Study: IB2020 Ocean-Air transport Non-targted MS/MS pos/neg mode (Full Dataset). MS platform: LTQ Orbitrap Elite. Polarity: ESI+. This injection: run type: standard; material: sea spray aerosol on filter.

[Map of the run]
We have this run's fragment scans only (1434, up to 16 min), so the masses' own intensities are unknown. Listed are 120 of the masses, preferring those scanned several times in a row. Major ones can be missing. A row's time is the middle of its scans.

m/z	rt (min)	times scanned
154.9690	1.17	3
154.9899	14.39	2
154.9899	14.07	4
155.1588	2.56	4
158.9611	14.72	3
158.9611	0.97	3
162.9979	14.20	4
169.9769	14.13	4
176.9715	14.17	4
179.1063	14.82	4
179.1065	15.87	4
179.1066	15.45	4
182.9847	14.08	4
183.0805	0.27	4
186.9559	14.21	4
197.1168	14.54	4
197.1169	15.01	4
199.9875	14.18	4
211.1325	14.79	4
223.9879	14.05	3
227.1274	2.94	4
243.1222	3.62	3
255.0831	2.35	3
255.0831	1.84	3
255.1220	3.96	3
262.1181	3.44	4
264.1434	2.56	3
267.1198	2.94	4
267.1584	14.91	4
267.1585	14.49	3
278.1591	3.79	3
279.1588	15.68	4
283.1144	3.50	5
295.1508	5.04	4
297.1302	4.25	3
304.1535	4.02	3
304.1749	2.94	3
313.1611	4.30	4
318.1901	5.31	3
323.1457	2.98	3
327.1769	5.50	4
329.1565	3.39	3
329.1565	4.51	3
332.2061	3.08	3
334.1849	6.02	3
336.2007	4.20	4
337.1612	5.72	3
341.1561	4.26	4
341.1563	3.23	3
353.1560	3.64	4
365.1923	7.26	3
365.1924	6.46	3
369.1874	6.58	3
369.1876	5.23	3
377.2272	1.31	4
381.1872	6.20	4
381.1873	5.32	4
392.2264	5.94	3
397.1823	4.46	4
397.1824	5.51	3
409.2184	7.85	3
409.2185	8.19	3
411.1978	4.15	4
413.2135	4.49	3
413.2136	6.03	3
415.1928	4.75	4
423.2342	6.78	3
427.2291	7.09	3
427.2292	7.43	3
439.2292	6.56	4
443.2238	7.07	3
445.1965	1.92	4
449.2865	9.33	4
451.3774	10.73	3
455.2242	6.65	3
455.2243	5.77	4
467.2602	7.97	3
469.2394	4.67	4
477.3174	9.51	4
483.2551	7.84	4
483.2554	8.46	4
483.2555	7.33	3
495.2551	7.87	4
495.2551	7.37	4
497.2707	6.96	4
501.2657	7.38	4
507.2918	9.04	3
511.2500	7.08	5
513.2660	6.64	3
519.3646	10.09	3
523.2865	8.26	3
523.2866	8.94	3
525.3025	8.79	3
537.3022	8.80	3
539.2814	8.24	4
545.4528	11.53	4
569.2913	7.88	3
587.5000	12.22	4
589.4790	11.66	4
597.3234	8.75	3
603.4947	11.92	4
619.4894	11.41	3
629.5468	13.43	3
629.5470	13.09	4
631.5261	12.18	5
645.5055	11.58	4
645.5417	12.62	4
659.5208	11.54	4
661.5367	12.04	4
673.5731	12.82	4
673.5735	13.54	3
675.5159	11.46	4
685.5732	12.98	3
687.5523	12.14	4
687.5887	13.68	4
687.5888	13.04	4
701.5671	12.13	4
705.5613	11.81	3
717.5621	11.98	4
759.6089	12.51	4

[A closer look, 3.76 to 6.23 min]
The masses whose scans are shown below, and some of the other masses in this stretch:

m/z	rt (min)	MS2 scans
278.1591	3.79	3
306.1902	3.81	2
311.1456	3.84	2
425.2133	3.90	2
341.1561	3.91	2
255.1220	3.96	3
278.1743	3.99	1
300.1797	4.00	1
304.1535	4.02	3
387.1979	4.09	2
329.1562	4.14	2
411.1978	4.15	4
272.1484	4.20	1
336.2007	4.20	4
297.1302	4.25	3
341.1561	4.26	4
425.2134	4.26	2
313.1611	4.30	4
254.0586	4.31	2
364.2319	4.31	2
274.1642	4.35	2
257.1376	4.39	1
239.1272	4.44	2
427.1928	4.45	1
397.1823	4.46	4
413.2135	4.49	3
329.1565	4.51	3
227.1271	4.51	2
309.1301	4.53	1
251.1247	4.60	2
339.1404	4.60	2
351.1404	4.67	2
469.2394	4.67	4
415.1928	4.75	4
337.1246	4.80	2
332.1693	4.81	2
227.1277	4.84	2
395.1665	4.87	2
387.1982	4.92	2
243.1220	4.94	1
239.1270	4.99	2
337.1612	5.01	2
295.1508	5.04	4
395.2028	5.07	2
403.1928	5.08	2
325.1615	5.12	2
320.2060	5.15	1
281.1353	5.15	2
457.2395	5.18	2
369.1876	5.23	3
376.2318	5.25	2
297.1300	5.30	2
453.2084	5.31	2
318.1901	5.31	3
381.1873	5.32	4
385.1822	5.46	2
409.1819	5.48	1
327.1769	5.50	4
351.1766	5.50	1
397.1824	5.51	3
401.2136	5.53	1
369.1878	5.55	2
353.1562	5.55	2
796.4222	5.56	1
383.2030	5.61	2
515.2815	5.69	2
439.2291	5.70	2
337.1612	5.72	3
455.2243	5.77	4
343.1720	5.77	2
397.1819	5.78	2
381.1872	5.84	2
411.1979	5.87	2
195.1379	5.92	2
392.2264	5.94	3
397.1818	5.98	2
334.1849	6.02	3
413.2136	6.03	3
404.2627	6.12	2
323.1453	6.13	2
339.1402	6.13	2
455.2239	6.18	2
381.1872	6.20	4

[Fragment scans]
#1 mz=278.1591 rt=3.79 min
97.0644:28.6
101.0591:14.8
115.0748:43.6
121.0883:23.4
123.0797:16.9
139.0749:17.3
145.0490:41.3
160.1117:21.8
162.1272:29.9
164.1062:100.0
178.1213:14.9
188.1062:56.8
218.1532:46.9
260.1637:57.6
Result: Composition C12H24NO6+; not identified further. Another ion of the same compound would help confirm this.
Fragment ions:
- 97.0644: C6H9O+ loss of C6H15NO5
- 101.0591: C5H9O2+ loss of C7H15NO4
- 115.0748: C6H11O2+ loss of C6H13NO4
- 139.0749: C8H11O2+
- 145.0490: C6H9O4+ loss of C6H15NO2
- 160.1117: C11H14N+
- 162.1272: C11H16N+
- 164.1062: C10H14NO+
- 178.1213: C11H16NO+
- 188.1062: C12H14NO+

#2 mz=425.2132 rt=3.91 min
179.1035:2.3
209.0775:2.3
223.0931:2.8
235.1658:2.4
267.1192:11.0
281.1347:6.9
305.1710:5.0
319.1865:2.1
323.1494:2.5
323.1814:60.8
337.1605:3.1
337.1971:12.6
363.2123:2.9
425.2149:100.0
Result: Likely formula C20H34O8 ([M+Na]+, ion C20H34NaO8+).
Fragment ions:
- 223.0931: C10H16NaO4+
- 235.1658: C13H24NaO2+ loss of C7H10O6
- 267.1192: C12H20NaO5+ loss of C8H14O3
- 281.1347: C13H22NaO5+ loss of C7H12O3
- 305.1710: C16H26NaO4+ loss of C4H8O4
- 323.1494: C17H23O6+
- 323.1814: C16H28NaO5+ loss of C4H6O3
- 337.1605: C16H26NaO6+ loss of C4H8O2
- 337.1971: C17H30NaO5+ loss of C3H4O3
- 363.2123: C19H32NaO5+ loss of CH2O3
- 425.2149: C20H34NaO8+ (precursor)

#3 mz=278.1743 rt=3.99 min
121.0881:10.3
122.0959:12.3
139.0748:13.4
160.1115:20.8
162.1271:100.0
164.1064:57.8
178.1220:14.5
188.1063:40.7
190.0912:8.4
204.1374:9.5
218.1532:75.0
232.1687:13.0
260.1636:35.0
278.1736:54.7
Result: Likely formula C16H23NO3 ([M+H]+, ion C16H24NO3+).
Fragment ions:
- 121.0881: C8H11N+•
- 122.0959: C8H12N+ loss of C8H12O3
- 139.0748: C8H11O2+ loss of C8H13NO
- 160.1115: C11H14N+ loss of C5H10O3
- 162.1271: C11H16N+ loss of C5H8O3
- 164.1064: C10H14NO+ loss of C6H10O2
- 178.1220: C11H16NO+ loss of C5H8O2
- 188.1063: C12H14NO+ loss of C4H10O2
- 204.1374: C13H18NO+ loss of C3H6O2
- 218.1532: C14H20NO+ loss of C2H4O2
- 232.1687: C15H22NO+ loss of CH2O2
- 260.1636: C16H22NO2+ loss of H2O
- 278.1736: C16H24NO3+ (precursor)

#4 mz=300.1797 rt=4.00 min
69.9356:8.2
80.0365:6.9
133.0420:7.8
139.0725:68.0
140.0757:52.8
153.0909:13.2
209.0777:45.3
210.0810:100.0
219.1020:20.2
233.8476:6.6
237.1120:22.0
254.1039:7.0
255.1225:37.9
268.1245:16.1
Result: Composition C15H26NO5+; not identified further. This scan alone may not settle the call.

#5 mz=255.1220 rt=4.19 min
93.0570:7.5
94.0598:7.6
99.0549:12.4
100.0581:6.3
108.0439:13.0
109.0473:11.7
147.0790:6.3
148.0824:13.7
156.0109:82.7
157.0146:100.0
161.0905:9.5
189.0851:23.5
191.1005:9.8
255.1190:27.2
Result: Ion formula probably C13H19O5+. This scan alone may not settle the call.

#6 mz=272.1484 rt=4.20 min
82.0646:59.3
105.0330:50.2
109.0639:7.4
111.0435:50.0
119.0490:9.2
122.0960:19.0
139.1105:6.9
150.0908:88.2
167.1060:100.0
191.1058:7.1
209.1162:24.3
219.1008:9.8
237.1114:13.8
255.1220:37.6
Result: Neutral losses: NH3 to 255.1220, H2O + NH3 to 237.1114. Ranked ion formulas (unconfirmed): C13H22NO5+ 0.90. Under C13H22NO5+: peaks explained: 255.1220 C13H19O5+, 237.1114 C13H17O4+, 219.1008 C13H15O3+, 209.1162 C12H17O3+, 191.1058 C12H15O2+, 167.1060 C10H15O2+, 150.0908 C9H12NO+, 139.1105 C9H15O+, 119.0490 C8H7O+, 111.0435 C6H7O2+, 109.0639 C7H9O+, 105.0330 C7H5O+. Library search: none.

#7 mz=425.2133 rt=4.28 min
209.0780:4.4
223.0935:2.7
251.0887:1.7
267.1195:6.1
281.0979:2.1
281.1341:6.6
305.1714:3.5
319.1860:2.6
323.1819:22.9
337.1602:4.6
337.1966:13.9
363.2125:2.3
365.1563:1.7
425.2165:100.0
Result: Likely formula C20H34O8 ([M+Na]+, ion C20H34NaO8+).
Fragment ions:
- 209.0780: C9H14NaO4+
- 223.0935: C10H16NaO4+
- 251.0887: C11H16NaO5+ loss of C9H18O3
- 267.1195: C12H20NaO5+ loss of C8H14O3
- 281.0979: C12H18NaO6+ loss of C8H16O2
- 281.1341: C13H22NaO5+ loss of C7H12O3
- 305.1714: C16H26NaO4+ loss of C4H8O4
- 319.1860: C17H28NaO4+ loss of C3H6O4
- 323.1819: C16H28NaO5+ loss of C4H6O3
- 337.1602: C16H26NaO6+ loss of C4H8O2
- 337.1966: C17H30NaO5+ loss of C3H4O3
- 363.2125: C19H32NaO5+ loss of CH2O3
- 365.1563: C17H26NaO7+ loss of C3H8O
- 425.2165: C20H34NaO8+ (precursor)

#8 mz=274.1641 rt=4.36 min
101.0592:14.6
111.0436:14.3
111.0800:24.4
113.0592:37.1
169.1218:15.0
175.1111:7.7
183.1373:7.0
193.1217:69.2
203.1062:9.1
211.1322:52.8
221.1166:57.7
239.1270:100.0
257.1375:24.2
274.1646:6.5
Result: Composition C13H24NO5+; not identified further.
Fragment ions:
- 101.0592: C5H9O2+ loss of C8H15NO3
- 111.0436: C6H7O2+ loss of C7H17NO3
- 111.0800: C7H11O+ loss of C6H13NO4
- 113.0592: C6H9O2+ loss of C7H15NO3
- 169.1218: C10H17O2+ loss of C3H7NO3
- 175.1111: C12H15O+
- 183.1373: C11H19O2+ loss of C2H5NO3
- 193.1217: C12H17O2+
- 203.1062: C13H15O2+
- 211.1322: C12H19O3+ loss of CH5NO2
- 221.1166: C13H17O3+ loss of 2 H2O + NH3
- 239.1270: C13H19O4+ loss of H2O + NH3
- 257.1375: C13H21O5+ loss of NH3
- 274.1646: C13H24NO5+ (precursor)

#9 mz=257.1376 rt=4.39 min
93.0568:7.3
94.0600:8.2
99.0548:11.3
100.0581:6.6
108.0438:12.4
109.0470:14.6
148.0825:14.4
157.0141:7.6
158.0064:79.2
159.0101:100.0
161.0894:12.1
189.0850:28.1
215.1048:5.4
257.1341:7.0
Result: Ion formula probably C13H21O5+. Another ion of the same compound would help confirm this. Much of the strong signal is not assigned to this ion.

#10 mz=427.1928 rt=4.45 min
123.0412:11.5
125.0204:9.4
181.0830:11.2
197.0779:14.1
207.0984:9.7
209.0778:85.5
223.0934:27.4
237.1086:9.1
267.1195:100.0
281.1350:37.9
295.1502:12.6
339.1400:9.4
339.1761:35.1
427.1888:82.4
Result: Neutral losses: C5H8O4 to 295.1502, C6H10O4 to 281.1350. Ranked ion formulas (unconfirmed): C19H32NaO9+ 0.16. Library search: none.

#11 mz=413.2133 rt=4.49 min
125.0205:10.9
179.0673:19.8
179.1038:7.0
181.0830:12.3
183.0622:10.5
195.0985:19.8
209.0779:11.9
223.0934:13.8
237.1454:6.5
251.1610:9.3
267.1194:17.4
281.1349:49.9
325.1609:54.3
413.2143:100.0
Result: Likely formula C19H34O8 ([M+Na]+, ion C19H34NaO8+).
Fragment ions:
- 125.0205: C4H6NaO3+
- 179.0673: C8H12NaO3+
- 179.1038: C9H16NaO2+
- 181.0830: C8H14NaO3+
- 183.0622: C7H12NaO4+
- 195.0985: C9H16NaO3+
- 209.0779: C9H14NaO4+
- 223.0934: C10H16NaO4+ loss of C9H18O4
- 237.1454: C12H22NaO3+ loss of C7H12O5
- 251.1610: C13H24NaO3+ loss of C6H10O5
- 267.1194: C12H20NaO5+ loss of C7H14O3
- 281.1349: C13H22NaO5+ loss of C6H12O3
- 325.1609: C15H26NaO6+ loss of C4H8O2
- 413.2143: C19H34NaO8+ (precursor)

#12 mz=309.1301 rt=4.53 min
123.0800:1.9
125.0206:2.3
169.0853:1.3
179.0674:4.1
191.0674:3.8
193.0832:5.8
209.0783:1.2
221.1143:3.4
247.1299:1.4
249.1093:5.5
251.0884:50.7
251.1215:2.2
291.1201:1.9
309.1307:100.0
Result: Likely formula C14H22O6 ([M+Na]+, ion C14H22NaO6+).
Fragment ions:
- 125.0206: C4H6NaO3+ loss of C10H16O3
- 179.0674: C8H12NaO3+ loss of C6H10O3
- 191.0674: C9H12NaO3+ loss of C5H10O3
- 193.0832: C9H14NaO3+ loss of C5H8O3
- 221.1143: C11H18NaO3+ loss of C3H4O3
- 249.1093: C12H18NaO4+ loss of C2H4O2
- 251.0884: C11H16NaO5+ loss of C3H6O
- 309.1307: C14H22NaO6+ (precursor)

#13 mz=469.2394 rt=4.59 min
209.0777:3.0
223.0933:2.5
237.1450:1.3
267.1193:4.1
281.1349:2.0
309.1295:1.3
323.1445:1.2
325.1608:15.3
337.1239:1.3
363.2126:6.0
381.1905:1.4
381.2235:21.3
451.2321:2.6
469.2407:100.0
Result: Likely formula C22H38O9 ([M+Na]+, ion C22H38NaO9+).
Fragment ions:
- 209.0777: C9H14NaO4+
- 223.0933: C10H16NaO4+
- 237.1450: C12H22NaO3+
- 267.1193: C12H20NaO5+
- 281.1349: C13H22NaO5+ loss of C9H16O4
- 309.1295: C14H22NaO6+ loss of C8H16O3
- 323.1445: C15H24NaO6+ loss of C7H14O3
- 325.1608: C15H26NaO6+ loss of C7H12O3
- 337.1239: C15H22NaO7+ loss of C7H16O2
- 363.2126: C19H32NaO5+ loss of C3H6O4
- 381.1905: C20H29O7+
- 451.2321: C22H36NaO8+ loss of H2O
- 469.2407: C22H38NaO9+ (precursor)

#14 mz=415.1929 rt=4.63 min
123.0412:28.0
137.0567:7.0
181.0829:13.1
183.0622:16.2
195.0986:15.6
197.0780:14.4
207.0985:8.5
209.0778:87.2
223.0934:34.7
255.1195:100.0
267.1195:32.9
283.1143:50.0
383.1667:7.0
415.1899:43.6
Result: Likely formula C18H32O9 ([M+Na]+, ion C18H32NaO9+).
Fragment ions:
- 137.0567: C6H10NaO2+
- 181.0829: C8H14NaO3+
- 183.0622: C7H12NaO4+
- 195.0986: C9H16NaO3+
- 197.0780: C8H14NaO4+
- 207.0985: C10H16NaO3+
- 209.0778: C9H14NaO4+
- 223.0934: C10H16NaO4+ loss of C8H16O5
- 255.1195: C11H20NaO5+ loss of C7H12O4
- 267.1195: C12H20NaO5+ loss of C6H12O4
- 283.1143: C12H20NaO6+ loss of C6H12O3
- 383.1667: C17H28NaO8+ loss of CH4O
- 415.1899: C18H32NaO9+ (precursor)

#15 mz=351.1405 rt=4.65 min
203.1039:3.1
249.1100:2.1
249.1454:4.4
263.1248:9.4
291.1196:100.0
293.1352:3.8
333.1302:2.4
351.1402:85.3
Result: Ion formula probably C16H24NaO7+.
Fragment ions:
- 249.1454: C13H22NaO3+ loss of C3H2O4
- 263.1248: C13H20NaO4+ loss of C3H4O3
- 291.1196: C14H20NaO5+ loss of C2H4O2
- 351.1402: C16H24NaO7+ (precursor)

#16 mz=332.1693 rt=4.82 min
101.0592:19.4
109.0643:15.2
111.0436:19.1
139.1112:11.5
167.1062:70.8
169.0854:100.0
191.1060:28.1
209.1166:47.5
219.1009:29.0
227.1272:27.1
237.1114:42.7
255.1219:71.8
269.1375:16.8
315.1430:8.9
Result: Likely formula C15H22O7 ([M+NH4]+, ion C15H26NO7+).
Fragment ions:
- 101.0592: C5H9O2+
- 109.0643: C7H9O+
- 111.0436: C6H7O2+
- 139.1112: C9H15O+ loss of C6H11NO6
- 167.1062: C10H15O2+ loss of C5H11NO5
- 169.0854: C9H13O3+ loss of C6H13NO4
- 191.1060: C12H15O2+
- 209.1166: C12H17O3+ loss of C3H9NO4
- 219.1009: C13H15O3+
- 227.1272: C12H19O4+ loss of C3H7NO3
- 237.1114: C13H17O4+
- 255.1219: C13H19O5+ loss of C2H7NO2
- 269.1375: C14H21O5+ loss of CH5NO2
- 315.1430: C15H23O7+ loss of NH3

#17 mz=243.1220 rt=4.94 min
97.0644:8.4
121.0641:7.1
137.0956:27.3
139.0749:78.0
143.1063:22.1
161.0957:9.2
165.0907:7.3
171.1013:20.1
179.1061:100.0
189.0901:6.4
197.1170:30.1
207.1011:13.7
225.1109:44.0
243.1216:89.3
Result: Likely formula C12H18O5 ([M+H]+, ion C12H19O5+).
Fragment ions:
- 97.0644: C6H9O+ loss of C6H10O4
- 121.0641: C8H9O+ loss of C4H10O4
- 137.0956: C9H13O+ loss of C3H6O4
- 139.0749: C8H11O2+ loss of C4H8O3
- 143.1063: C8H15O2+ loss of C4H4O3
- 161.0957: C11H13O+
- 165.0907: C10H13O2+ loss of C2H6O3
- 171.1013: C9H15O3+ loss of C3H4O2
- 179.1061: C11H15O2+ loss of CH2O2 + H2O
- 189.0901: C12H13O2+ loss of 3 H2O
- 197.1170: C11H17O3+ loss of CH2O2
- 207.1011: C12H15O3+ loss of 2 H2O
- 225.1109: C12H17O4+ loss of H2O
- 243.1216: C12H19O5+ (precursor)

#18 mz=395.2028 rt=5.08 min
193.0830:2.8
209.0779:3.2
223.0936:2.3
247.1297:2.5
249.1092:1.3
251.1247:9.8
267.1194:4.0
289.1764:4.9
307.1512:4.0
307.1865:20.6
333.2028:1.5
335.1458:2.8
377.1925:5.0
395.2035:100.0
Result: Likely formula C19H32O7 ([M+Na]+, ion C19H32NaO7+).
Fragment ions:
- 193.0830: C9H14NaO3+
- 209.0779: C9H14NaO4+ loss of C10H18O3
- 223.0936: C10H16NaO4+ loss of C9H16O3
- 247.1297: C13H20NaO3+ loss of C6H12O4
- 249.1092: C12H18NaO4+ loss of C7H14O3
- 251.1247: C12H20NaO4+ loss of C7H12O3
- 267.1194: C12H20NaO5+ loss of C7H12O2
- 289.1764: C16H26NaO3+ loss of C3H6O4
- 307.1865: C16H28NaO4+ loss of C3H4O3
- 333.2028: C18H30NaO4+ loss of CH2O3
- 335.1458: C16H24NaO6+ loss of C3H8O
- 377.1925: C19H30NaO6+ loss of H2O
- 395.2035: C19H32NaO7+ (precursor)

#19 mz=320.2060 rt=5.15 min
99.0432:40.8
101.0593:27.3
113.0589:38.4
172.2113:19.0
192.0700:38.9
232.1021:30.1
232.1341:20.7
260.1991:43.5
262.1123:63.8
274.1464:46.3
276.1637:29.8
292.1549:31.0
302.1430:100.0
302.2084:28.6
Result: Composition C15H30NO6+; not identified further. Another ion of the same compound would help confirm this.

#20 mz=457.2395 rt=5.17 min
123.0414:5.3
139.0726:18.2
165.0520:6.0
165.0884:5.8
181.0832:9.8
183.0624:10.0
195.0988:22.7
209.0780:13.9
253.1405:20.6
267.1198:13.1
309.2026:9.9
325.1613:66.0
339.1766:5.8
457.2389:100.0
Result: Likely formula C21H38O9 ([M+Na]+, ion C21H38NaO9+).
Fragment ions:
- 139.0726: C6H12NaO2+
- 165.0520: C7H10NaO3+
- 165.0884: C8H14NaO2+
- 181.0832: C8H14NaO3+
- 183.0624: C7H12NaO4+
- 195.0988: C9H16NaO3+
- 209.0780: C9H14NaO4+
- 253.1405: C12H22NaO4+
- 267.1198: C12H20NaO5+ loss of C9H18O4
- 309.2026: C16H30NaO4+ loss of C5H8O5
- 325.1613: C15H26NaO6+ loss of C6H12O3
- 339.1766: C16H28NaO6+ loss of C5H10O3
- 457.2389: C21H38NaO9+ (precursor)

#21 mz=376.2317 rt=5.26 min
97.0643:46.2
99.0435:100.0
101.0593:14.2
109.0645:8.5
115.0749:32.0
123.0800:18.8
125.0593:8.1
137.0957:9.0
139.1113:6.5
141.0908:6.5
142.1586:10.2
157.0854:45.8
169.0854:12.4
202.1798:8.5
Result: Likely formula C18H30O7 ([M+NH4]+, ion C18H34NO7+).
Fragment ions:
- 97.0643: C6H9O+
- 99.0435: C5H7O2+
- 101.0593: C5H9O2+
- 109.0645: C7H9O+
- 115.0749: C6H11O2+
- 125.0593: C7H9O2+
- 137.0957: C9H13O+
- 139.1113: C9H15O+
- 141.0908: C8H13O2+
- 157.0854: C8H13O3+
- 169.0854: C9H13O3+
- 202.1798: C11H24NO2+ loss of C7H10O5

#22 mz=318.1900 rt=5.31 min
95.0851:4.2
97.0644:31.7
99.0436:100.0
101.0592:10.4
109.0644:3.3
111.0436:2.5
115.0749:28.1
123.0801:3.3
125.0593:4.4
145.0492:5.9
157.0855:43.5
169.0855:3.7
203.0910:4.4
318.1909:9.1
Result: Likely formula C15H24O6 ([M+NH4]+, ion C15H28NO6+).
Fragment ions:
- 95.0851: C7H11+
- 97.0644: C6H9O+
- 99.0436: C5H7O2+
- 101.0592: C5H9O2+
- 115.0749: C6H11O2+
- 125.0593: C7H9O2+ loss of C8H19NO4
- 145.0492: C6H9O4+ loss of C9H19NO2
- 157.0855: C8H13O3+ loss of C7H15NO3
- 203.0910: C9H15O5+ loss of C6H13NO
- 318.1909: C15H28NO6+ (precursor)

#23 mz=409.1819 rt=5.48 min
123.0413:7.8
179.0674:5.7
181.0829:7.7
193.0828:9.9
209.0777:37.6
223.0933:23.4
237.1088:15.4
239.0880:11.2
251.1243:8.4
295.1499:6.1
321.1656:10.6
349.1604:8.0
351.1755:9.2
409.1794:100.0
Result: Ion formula probably C19H30NaO8+.
Fragment ions:
- 179.0674: C8H12NaO3+
- 181.0829: C8H14NaO3+
- 193.0828: C9H14NaO3+
- 209.0777: C9H14NaO4+
- 223.0933: C10H16NaO4+ loss of C9H14O4
- 237.1088: C11H18NaO4+ loss of C8H12O4
- 239.0880: C10H16NaO5+ loss of C9H14O3
- 251.1243: C12H20NaO4+ loss of C7H10O4
- 295.1499: C14H24NaO5+ loss of C5H6O3
- 321.1656: C16H26NaO5+ loss of C3H4O3
- 349.1604: C17H26NaO6+ loss of C2H4O2
- 351.1755: C17H28NaO6+ loss of C2H2O2
- 409.1794: C19H30NaO8+ (precursor)

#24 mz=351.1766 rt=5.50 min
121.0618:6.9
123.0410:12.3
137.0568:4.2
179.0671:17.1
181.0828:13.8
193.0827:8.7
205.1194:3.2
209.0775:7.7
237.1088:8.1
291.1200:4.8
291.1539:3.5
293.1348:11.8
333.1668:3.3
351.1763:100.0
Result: Likely formula C17H28O6 ([M+Na]+, ion C17H28NaO6+). This scan alone may not settle the call.
Fragment ions:
- 121.0618: C6H10NaO+
- 137.0568: C6H10NaO2+
- 179.0671: C8H12NaO3+ loss of C9H16O3
- 181.0828: C8H14NaO3+ loss of C9H14O3
- 193.0827: C9H14NaO3+ loss of C8H14O3
- 205.1194: C11H18NaO2+ loss of C6H10O4
- 209.0775: C9H14NaO4+ loss of C8H14O2
- 237.1088: C11H18NaO4+ loss of C6H10O2
- 291.1200: C14H20NaO5+ loss of C3H8O
- 291.1539: C15H24NaO4+ loss of C2H4O2
- 293.1348: C14H22NaO5+ loss of C3H6O
- 333.1668: C17H26NaO5+ loss of H2O
- 351.1763: C17H28NaO6+ (precursor)

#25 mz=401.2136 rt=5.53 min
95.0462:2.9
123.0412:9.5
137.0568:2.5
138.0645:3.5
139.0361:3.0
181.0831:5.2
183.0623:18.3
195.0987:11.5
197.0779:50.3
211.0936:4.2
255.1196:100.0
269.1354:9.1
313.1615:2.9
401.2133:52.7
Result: Likely formula C18H34O8 ([M+Na]+, ion C18H34NaO8+).
Fragment ions:
- 181.0831: C8H14NaO3+
- 183.0623: C7H12NaO4+
- 195.0987: C9H16NaO3+
- 197.0779: C8H14NaO4+
- 211.0936: C9H16NaO4+ loss of C9H18O4
- 255.1196: C11H20NaO5+ loss of C7H14O3
- 269.1354: C12H22NaO5+ loss of C6H12O3
- 401.2133: C18H34NaO8+ (precursor)

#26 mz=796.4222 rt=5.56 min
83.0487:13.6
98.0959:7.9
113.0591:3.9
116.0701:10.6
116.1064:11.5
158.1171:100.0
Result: Small ions: 116.0701 C5H10NO2+, 98.0959 C6H12N+. No confident formula. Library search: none.

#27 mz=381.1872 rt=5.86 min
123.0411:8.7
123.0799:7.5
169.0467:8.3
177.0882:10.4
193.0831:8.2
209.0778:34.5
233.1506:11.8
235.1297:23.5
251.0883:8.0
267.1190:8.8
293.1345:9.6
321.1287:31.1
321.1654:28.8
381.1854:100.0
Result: Likely formula C18H30O7 ([M+Na]+, ion C18H30NaO7+).
Fragment ions:
- 169.0467: C6H10NaO4+
- 177.0882: C9H14NaO2+
- 193.0831: C9H14NaO3+ loss of C9H16O4
- 209.0778: C9H14NaO4+ loss of C9H16O3
- 233.1506: C13H22NaO2+ loss of C5H8O5
- 235.1297: C12H20NaO3+ loss of C6H10O4
- 251.0883: C11H16NaO5+ loss of C7H14O2
- 267.1190: C12H20NaO5+ loss of C6H10O2
- 293.1345: C14H22NaO5+ loss of C4H8O2
- 321.1287: C15H22NaO6+ loss of C3H8O
- 321.1654: C16H26NaO5+ loss of C2H4O2
- 381.1854: C18H30NaO7+ (precursor)

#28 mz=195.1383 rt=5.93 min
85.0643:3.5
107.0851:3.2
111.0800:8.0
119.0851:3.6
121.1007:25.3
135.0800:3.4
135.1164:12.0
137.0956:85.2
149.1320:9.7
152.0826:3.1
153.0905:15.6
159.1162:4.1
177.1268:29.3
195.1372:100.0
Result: Composition C12H19O2+; not identified further.
Fragment ions:
- 85.0643: C5H9O+ loss of C7H10O
- 111.0800: C7H11O+ loss of C5H8O
- 119.0851: C9H11+ loss of C3H8O2
- 121.1007: C9H13+ loss of C3H6O2
- 135.1164: C10H15+ loss of C2H4O2
- 137.0956: C9H13O+ loss of C3H6O
- 149.1320: C11H17+ loss of CH2O2
- 153.0905: C9H13O2+ loss of C3H6
- 159.1162: C12H15+ loss of 2 H2O
- 177.1268: C12H17O+ loss of H2O
- 195.1372: C12H19O2+ (precursor)

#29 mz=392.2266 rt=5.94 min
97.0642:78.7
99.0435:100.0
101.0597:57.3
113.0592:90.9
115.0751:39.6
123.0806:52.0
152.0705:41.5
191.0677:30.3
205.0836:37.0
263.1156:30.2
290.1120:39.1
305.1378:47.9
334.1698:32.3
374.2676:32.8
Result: Composition C18H34NO8+; not identified further. Another ion of the same compound would help confirm this.
Fragment ions:
- 97.0642: C6H9O+
- 99.0435: C5H7O2+
- 101.0597: C5H9O2+
- 113.0592: C6H9O2+
- 115.0751: C6H11O2+
- 152.0705: C8H10NO2+

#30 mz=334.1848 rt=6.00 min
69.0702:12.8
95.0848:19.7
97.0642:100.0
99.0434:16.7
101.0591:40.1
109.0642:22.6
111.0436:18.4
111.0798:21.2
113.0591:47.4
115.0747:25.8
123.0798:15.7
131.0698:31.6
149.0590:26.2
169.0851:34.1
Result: Likely formula C15H24O7 ([M+NH4]+, ion C15H28NO7+).
Fragment ions:
- 69.0702: C5H9+
- 95.0848: C7H11+
- 97.0642: C6H9O+
- 99.0434: C5H7O2+
- 101.0591: C5H9O2+
- 109.0642: C7H9O+
- 111.0436: C6H7O2+
- 111.0798: C7H11O+
- 113.0591: C6H9O2+
- 115.0747: C6H11O2+
- 131.0698: C6H11O3+
- 149.0590: C9H9O2+
- 169.0851: C9H13O3+ loss of C6H15NO4

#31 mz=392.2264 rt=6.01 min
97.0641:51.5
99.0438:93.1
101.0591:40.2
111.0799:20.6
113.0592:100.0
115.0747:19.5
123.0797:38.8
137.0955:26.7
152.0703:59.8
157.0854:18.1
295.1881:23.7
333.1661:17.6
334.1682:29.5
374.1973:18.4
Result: Composition C18H34NO8+; not identified further. Another ion of the same compound would help confirm this.
Fragment ions:
- 97.0641: C6H9O+
- 99.0438: C5H7O2+
- 101.0591: C5H9O2+
- 111.0799: C7H11O+
- 113.0592: C6H9O2+
- 115.0747: C6H11O2+
- 137.0955: C9H13O+
- 152.0703: C8H10NO2+
- 157.0854: C8H13O3+
- 295.1881: C17H27O4+

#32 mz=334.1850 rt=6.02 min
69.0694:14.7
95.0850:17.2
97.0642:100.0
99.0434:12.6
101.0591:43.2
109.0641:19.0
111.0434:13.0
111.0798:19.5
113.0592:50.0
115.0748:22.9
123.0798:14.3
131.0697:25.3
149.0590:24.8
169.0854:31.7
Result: Likely formula C15H24O7 ([M+NH4]+, ion C15H28NO7+).
Fragment ions:
- 69.0694: C5H9+
- 95.0850: C7H11+
- 97.0642: C6H9O+
- 99.0434: C5H7O2+
- 101.0591: C5H9O2+
- 109.0641: C7H9O+
- 111.0434: C6H7O2+
- 111.0798: C7H11O+
- 113.0592: C6H9O2+
- 115.0748: C6H11O2+
- 131.0697: C6H11O3+
- 149.0590: C9H9O2+
- 169.0854: C9H13O3+ loss of C6H15NO4

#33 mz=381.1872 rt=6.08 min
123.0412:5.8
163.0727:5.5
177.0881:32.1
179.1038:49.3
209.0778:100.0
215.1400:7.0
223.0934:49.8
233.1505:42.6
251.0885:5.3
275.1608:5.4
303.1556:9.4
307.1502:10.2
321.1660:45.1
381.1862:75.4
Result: Likely formula C18H30O7 ([M+Na]+, ion C18H30NaO7+).
Fragment ions:
- 163.0727: C8H12NaO2+
- 177.0881: C9H14NaO2+
- 179.1038: C9H16NaO2+
- 209.0778: C9H14NaO4+ loss of C9H16O3
- 215.1400: C13H20NaO+ loss of C5H10O6
- 223.0934: C10H16NaO4+ loss of C8H14O3
- 233.1505: C13H22NaO2+ loss of C5H8O5
- 251.0885: C11H16NaO5+ loss of C7H14O2
- 275.1608: C15H24NaO3+ loss of C3H6O4
- 303.1556: C16H24NaO4+ loss of C2H6O3
- 307.1502: C15H24NaO5+ loss of C3H6O2
- 321.1660: C16H26NaO5+ loss of C2H4O2
- 381.1862: C18H30NaO7+ (precursor)

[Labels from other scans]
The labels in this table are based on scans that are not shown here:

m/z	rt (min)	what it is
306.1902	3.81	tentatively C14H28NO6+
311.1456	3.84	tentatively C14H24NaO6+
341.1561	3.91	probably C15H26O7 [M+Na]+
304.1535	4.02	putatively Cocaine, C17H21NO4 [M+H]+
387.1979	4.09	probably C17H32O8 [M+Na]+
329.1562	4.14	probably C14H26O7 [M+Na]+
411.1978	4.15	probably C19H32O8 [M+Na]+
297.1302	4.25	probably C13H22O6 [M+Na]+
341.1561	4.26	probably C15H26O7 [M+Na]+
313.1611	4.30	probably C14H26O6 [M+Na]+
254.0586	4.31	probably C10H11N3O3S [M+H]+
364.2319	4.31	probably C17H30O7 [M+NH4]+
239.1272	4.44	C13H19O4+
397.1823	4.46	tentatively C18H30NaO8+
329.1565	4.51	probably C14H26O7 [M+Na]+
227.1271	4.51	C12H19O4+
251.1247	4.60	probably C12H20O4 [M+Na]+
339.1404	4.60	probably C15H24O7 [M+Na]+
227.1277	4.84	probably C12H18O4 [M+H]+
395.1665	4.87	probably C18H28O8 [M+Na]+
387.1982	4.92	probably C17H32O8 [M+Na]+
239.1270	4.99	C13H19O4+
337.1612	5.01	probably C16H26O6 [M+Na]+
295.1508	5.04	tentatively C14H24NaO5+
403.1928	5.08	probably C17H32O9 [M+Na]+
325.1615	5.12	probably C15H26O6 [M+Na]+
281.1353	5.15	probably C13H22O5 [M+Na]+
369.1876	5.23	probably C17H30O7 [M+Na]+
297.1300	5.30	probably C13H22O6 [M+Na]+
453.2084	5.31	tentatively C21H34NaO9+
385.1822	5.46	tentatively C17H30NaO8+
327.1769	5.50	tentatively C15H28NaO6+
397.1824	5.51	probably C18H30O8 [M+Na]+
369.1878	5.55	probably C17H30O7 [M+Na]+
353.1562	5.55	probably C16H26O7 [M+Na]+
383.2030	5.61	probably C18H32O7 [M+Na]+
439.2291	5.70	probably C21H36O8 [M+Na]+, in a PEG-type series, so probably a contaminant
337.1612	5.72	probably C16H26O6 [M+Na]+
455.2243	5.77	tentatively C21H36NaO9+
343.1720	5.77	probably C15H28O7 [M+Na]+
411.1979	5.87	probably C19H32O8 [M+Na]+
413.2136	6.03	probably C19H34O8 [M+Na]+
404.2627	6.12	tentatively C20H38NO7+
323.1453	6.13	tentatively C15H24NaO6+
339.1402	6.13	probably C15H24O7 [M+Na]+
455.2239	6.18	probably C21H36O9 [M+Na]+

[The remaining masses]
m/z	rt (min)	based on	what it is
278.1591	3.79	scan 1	probably C12H24NO6+
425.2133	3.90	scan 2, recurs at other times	probably C20H34O8 [M+Na]+ (perhaps background, or a peak's tail)
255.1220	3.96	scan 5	tentatively C13H19O5+
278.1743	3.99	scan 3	probably C16H23NO3 [M+H]+
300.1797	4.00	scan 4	probably C15H26NO5+
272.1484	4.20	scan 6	unknown
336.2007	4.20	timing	probably [M+NH4]+ of the molecule that gives 341.1561 (C15H26O7)
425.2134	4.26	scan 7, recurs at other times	probably C20H34O8 [M+Na]+ (perhaps background, or a peak's tail)
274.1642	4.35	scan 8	C13H24NO5+
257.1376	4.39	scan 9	tentatively C13H21O5+ (the spectrum may be mixed)
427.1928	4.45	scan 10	unknown
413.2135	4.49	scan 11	probably C19H34O8 [M+Na]+
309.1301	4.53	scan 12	probably C14H22O6 [M+Na]+
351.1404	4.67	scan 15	tentatively C16H24NaO7+
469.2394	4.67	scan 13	probably C22H38O9 [M+Na]+
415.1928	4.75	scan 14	probably C18H32O9 [M+Na]+
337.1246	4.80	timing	probably [M+Na]+ of the molecule that gives 332.1693 (C15H22O7)
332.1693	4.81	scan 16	probably C15H22O7 [M+NH4]+
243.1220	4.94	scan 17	probably C12H18O5 [M+H]+
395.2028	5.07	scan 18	probably C19H32O7 [M+Na]+, in a PEG-type series, so probably a contaminant
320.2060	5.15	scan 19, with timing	probably [M+NH4]+ of the molecule that gives 325.1615 (C15H26O6)
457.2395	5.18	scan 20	probably C21H38O9 [M+Na]+
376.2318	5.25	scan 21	probably C18H30O7 [M+NH4]+
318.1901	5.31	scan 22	probably C15H24O6 [M+NH4]+
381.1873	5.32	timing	probably [M+Na]+ of the molecule that gives 376.2318 (C18H30O7)
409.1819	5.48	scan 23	tentatively C19H30NaO8+
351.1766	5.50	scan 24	probably C17H28O6 [M+Na]+, in a PEG-type series, so probably a contaminant
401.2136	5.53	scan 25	probably C18H34O8 [M+Na]+
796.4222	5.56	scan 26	unknown
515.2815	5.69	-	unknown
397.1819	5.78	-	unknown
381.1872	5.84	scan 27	probably C18H30O7 [M+Na]+
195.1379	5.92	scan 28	C12H19O2+
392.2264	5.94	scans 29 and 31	probably C18H34NO8+
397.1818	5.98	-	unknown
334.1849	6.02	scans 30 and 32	probably C15H24O7 [M+NH4]+
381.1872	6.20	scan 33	probably C18H30O7 [M+Na]+

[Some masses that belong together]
- At 4.26 min, 2 masses probably come from one molecule, C15H26O7: 341.1561 [M+Na]+ and 336.2007 [M+NH4]+.
- At 4.81 min, 2 masses probably come from one molecule, C15H22O7: 332.1693 [M+NH4]+ and 337.1246 [M+Na]+.
- At 5.12 min, 2 masses probably come from one molecule, C15H26O6: 325.1615 [M+Na]+ and 320.2060 [M+NH4]+.
- At 5.25 min, 2 masses probably come from one molecule, C18H30O7: 376.2318 [M+NH4]+ and 381.1873 [M+Na]+.